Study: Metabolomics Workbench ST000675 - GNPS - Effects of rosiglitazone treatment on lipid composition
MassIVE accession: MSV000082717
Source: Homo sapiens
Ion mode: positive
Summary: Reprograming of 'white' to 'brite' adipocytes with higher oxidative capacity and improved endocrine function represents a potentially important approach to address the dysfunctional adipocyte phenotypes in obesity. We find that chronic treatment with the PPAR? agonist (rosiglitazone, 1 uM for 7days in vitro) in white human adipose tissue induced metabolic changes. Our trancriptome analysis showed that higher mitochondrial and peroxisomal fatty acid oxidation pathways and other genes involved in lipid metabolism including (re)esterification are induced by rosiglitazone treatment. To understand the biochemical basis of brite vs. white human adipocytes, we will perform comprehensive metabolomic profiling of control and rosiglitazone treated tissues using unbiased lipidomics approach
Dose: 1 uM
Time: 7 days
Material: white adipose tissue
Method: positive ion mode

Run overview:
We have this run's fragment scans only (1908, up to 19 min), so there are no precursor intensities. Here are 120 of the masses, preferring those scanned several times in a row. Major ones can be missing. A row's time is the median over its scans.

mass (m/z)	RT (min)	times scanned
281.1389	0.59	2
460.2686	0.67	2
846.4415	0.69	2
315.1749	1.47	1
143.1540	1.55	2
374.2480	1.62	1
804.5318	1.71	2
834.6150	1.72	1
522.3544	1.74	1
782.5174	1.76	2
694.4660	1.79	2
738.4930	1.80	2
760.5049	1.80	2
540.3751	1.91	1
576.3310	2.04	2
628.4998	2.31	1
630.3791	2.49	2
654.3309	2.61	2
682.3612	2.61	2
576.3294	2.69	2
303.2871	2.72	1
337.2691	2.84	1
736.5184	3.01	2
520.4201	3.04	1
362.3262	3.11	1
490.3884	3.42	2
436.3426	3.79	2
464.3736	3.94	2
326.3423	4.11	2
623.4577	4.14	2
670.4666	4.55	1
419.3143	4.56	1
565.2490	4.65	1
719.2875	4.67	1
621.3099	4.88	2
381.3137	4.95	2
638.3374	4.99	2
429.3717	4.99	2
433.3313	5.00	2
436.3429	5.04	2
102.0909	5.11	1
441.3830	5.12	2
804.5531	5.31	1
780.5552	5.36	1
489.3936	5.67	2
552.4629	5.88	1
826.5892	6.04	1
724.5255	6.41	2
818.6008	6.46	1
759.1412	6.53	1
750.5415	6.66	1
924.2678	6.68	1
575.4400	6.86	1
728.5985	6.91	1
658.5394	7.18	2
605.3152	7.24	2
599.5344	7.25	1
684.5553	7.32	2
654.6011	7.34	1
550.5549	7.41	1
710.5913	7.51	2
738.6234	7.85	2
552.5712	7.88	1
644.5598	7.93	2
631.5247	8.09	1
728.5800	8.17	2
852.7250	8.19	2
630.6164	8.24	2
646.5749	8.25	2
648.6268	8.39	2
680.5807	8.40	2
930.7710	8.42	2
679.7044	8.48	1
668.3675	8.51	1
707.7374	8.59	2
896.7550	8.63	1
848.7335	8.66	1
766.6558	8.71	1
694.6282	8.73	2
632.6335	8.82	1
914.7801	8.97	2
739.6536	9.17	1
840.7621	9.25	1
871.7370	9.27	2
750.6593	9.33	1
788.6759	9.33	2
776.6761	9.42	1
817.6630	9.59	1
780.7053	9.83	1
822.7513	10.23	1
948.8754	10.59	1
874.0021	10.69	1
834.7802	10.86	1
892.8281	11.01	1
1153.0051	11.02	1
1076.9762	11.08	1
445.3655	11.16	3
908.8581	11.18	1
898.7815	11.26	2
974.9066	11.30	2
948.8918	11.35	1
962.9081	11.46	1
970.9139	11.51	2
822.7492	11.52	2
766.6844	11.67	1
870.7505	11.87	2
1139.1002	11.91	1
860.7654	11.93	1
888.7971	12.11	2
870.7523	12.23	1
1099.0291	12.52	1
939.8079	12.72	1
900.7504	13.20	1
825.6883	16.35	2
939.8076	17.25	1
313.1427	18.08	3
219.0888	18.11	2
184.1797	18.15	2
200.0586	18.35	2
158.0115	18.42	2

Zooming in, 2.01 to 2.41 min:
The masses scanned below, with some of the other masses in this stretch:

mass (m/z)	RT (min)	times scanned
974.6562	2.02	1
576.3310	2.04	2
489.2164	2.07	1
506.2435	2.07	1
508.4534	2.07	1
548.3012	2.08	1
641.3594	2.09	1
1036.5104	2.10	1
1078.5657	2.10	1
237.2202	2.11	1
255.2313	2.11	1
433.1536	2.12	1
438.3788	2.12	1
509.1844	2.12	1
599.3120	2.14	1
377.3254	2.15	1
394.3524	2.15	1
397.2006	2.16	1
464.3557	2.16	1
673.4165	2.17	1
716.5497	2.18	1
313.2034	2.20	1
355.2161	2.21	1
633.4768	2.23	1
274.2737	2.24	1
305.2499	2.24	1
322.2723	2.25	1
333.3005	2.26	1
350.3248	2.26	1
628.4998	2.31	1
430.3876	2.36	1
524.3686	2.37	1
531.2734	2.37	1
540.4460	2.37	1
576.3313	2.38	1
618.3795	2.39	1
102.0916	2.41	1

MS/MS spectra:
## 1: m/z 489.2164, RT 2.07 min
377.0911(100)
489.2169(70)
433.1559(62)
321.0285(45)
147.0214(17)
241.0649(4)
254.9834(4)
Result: Ion formula probably C23H39O7P2+. Another ion of the same compound would help confirm this.
Peak assignments:
147.0214 C5H8O3P+
321.0285 C11H15O7P2+
377.0911 C15H23O7P2+
433.1559 C19H31O7P2+ loss of C4H8
489.2169 C23H39O7P2+ (precursor)

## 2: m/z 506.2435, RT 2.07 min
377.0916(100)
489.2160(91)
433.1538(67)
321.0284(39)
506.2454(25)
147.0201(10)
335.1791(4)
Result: Likely formula C23H38O7P2 ([M+NH4]+, ion C23H42NO7P2+).
Peak assignments:
147.0201 C5H8O3P+
321.0284 C11H15O7P2+
335.1791 C19H28O3P+
377.0916 C15H23O7P2+
433.1538 C19H31O7P2+ loss of C4H11N
489.2160 C23H39O7P2+ loss of NH3
506.2454 C23H42NO7P2+ (precursor)
Possible structures for C23H38O7P2 [M+NH4]+ (probability):
CC(C)(C)c1cc(C(C)(C)C)c(OP2OCC3(CO2)COP(=O)(O)OC3)c(C(C)(C)C)c1 (in silico): 0.18
other: 0.82

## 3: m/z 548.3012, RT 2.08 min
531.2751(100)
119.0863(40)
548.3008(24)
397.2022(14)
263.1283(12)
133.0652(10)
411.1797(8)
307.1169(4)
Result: Likely formula C33H38O6 ([M+NH4]+, ion C33H42NO6+).
Peak assignments:
119.0863 C9H11+
133.0652 C9H9O+
263.1283 C15H19O4+
307.1169 C16H19O6+
397.2022 C24H29O5+
411.1797 C24H27O6+
531.2751 C33H39O6+ loss of NH3
548.3008 C33H42NO6+ (precursor)

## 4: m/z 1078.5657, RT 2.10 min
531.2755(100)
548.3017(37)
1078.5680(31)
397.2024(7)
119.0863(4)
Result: Elutes with scan 3, and together they fit one molecule, C33H38O6, as [M+NH4]+ there and [2M+NH4]+ here. So this ion is probably C66H80NO12+.

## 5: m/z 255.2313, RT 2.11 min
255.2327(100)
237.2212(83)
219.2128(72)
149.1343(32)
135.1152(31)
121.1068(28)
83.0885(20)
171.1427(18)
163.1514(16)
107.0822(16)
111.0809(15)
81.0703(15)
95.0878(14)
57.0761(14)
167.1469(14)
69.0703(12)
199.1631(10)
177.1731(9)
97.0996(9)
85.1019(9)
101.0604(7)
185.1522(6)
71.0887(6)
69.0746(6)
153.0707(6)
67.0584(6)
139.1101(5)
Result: Ion formula probably C16H31O2+. This scan alone may not settle the call.

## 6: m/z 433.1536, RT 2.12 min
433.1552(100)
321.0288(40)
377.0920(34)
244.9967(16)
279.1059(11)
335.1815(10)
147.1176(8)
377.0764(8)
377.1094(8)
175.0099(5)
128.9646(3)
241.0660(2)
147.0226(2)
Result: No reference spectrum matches. Ranked ion formulas (unconfirmed): C20H25N4O5S+, score 0.13. Precursor loses C4H8 to 377.0920, H3PO4 to 335.1815. Low-mass fragments fit 147.1176 C11H15+.

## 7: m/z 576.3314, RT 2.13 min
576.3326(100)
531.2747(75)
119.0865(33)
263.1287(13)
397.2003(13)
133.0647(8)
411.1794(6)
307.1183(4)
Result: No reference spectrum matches. Ranked ion formulas (unconfirmed): C35H46NO6+, score 0.16. Precursor loses C2H7N to 531.2747. Low-mass fragments fit 119.0865 C9H11+.

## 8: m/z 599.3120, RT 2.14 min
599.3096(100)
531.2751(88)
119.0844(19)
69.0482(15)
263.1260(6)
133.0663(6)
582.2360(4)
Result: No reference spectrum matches. Ranked ion formulas (unconfirmed): C34H48O7P+, score 0.19.

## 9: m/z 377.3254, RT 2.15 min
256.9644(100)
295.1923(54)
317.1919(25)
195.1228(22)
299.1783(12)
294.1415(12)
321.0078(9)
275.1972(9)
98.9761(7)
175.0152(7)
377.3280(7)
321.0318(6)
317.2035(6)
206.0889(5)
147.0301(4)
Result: Ion formula probably C21H45O5+. This scan alone may not settle the call.

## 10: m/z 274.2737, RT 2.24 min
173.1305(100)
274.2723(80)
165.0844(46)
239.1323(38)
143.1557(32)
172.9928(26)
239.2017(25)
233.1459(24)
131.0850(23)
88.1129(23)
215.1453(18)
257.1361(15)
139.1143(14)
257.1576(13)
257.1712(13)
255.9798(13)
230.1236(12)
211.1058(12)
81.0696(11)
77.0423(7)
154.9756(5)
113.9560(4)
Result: Ion formula probably C16H36NO2+. This scan alone may not settle the call.

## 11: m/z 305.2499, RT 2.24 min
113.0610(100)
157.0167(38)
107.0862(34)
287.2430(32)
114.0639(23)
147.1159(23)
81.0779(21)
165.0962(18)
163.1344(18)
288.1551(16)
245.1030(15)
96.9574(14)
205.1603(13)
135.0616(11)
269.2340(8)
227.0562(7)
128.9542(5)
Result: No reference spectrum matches. No confident formula. Low-mass fragments fit 113.0610 C6H9O2+, 107.0862 C8H11+.

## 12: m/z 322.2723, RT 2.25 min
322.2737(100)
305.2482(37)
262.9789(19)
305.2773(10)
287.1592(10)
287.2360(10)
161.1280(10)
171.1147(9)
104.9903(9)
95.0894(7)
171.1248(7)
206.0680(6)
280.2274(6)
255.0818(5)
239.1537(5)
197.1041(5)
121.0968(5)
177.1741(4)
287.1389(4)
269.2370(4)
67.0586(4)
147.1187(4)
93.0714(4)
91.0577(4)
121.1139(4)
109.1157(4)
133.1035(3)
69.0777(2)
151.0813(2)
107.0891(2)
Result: The ion is C20H36NO2+.

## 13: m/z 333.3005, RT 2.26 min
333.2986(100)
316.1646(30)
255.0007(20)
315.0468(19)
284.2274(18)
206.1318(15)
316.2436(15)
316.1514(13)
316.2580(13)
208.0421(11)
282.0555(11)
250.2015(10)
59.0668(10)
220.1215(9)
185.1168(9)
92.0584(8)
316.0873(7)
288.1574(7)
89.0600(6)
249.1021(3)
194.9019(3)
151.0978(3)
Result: Ion formula probably C19H41O4+. Another ion of the same compound would help confirm this.

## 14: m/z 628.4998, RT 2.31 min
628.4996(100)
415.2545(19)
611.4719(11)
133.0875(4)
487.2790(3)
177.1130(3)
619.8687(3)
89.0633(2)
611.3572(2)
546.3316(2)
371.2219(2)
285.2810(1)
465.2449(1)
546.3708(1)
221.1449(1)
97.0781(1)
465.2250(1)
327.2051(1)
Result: Tentatively CCCCCCCCCCCCCCOCCOCCOCCOCCOCCOCCOCCOCCOCCO or a related isomer (C32H66O10, [M+NH4]+).
Peak assignments:
133.0875 C6H13O3+
177.1130 C8H17O4+
285.2810 C18H37O2+
415.2545 C18H39O10+
611.4719 C32H67O10+ loss of NH3
628.4996 C32H70NO10+ (precursor)
Possible structures for C32H66O10 [M+NH4]+ (probability):
CCCCCCCCCCCCCCOCCOCCOCCOCCOCCOCCOCCOCCOCCO: 0.44
CCCCCCCCCCCCC(C)OCCOCCOCCOCCOCCOCCOCCOCCOCCO (in silico): 0.03
other: 0.53

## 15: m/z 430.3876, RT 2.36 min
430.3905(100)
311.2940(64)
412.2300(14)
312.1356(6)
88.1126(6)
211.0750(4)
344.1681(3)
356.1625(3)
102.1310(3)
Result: The ion is C25H52NO4+. This scan alone may not settle the call.
Peak assignments:
88.1126 C5H14N+
311.2940 C20H39O2+
430.3905 C25H52NO4+ (precursor)

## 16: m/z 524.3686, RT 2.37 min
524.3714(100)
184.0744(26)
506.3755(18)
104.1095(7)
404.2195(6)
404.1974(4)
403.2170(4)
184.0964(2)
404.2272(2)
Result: The ion is C26H55NO7P+.

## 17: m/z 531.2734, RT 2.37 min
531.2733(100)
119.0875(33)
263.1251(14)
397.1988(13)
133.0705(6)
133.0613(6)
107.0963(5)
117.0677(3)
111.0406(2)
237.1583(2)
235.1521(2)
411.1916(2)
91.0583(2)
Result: Ion formula probably C33H39O6+. Another ion of the same compound would help confirm this.

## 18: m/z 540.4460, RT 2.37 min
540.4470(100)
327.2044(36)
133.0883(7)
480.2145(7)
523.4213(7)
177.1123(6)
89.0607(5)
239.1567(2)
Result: Ion formula probably C28H62NO8+.
Peak assignments:
327.2044 C14H31O8+
523.4213 C28H59O8+ loss of NH3
540.4470 C28H62NO8+ (precursor)

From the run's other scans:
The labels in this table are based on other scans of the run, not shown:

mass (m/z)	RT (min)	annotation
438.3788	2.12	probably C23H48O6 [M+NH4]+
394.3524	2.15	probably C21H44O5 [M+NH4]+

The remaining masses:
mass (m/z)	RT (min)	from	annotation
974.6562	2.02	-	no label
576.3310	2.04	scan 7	no label
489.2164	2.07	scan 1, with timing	probably [M+H]+ of the molecule that gives 506.2435 (C23H38O7P2)
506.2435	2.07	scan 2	probably C23H38O7P2 [M+NH4]+
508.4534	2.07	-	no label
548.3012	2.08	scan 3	probably C33H38O6 [M+NH4]+
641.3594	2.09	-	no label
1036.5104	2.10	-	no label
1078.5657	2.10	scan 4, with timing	probably [2M+NH4]+ of the molecule that gives 548.3012 (C33H38O6)
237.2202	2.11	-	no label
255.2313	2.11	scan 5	tentatively C16H31O2+
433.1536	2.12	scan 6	no label
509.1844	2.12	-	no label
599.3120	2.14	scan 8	no label
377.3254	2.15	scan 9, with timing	probably [M+H]+ of the molecule that gives 394.3524 (C21H44O5)
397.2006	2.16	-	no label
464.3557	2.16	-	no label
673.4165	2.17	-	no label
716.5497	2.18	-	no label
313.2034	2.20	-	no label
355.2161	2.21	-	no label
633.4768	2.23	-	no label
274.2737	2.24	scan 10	tentatively C16H36NO2+
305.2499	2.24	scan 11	no label
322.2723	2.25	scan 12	probably C20H36NO2+
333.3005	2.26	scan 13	tentatively C19H41O4+
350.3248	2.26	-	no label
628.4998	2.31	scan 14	tentatively CCCCCCCCCCCCCCOCCOCCOCCOCCOCCOCCOCCOCCOCCO or an isomer, C32H66O10 [M+NH4]+, usually a lab contaminant
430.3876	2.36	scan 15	probably C25H52NO4+
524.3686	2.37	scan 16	probably C26H55NO7P+
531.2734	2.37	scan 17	tentatively C33H39O6+
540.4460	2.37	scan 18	tentatively C28H62NO8+
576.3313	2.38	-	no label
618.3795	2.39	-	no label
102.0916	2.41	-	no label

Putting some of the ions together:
- At 2.07 min, 2 masses probably come from one molecule, C23H38O7P2: 506.2435 [M+NH4]+ and 489.2164 [M+H]+.
- At 2.08 min, 2 masses probably come from one molecule, C33H38O6: 548.3012 [M+NH4]+ and 1078.5657 [2M+NH4]+.
- At 2.15 min, 2 masses probably come from one molecule, C21H44O5: 394.3524 [M+NH4]+ and 377.3254 [M+H]+.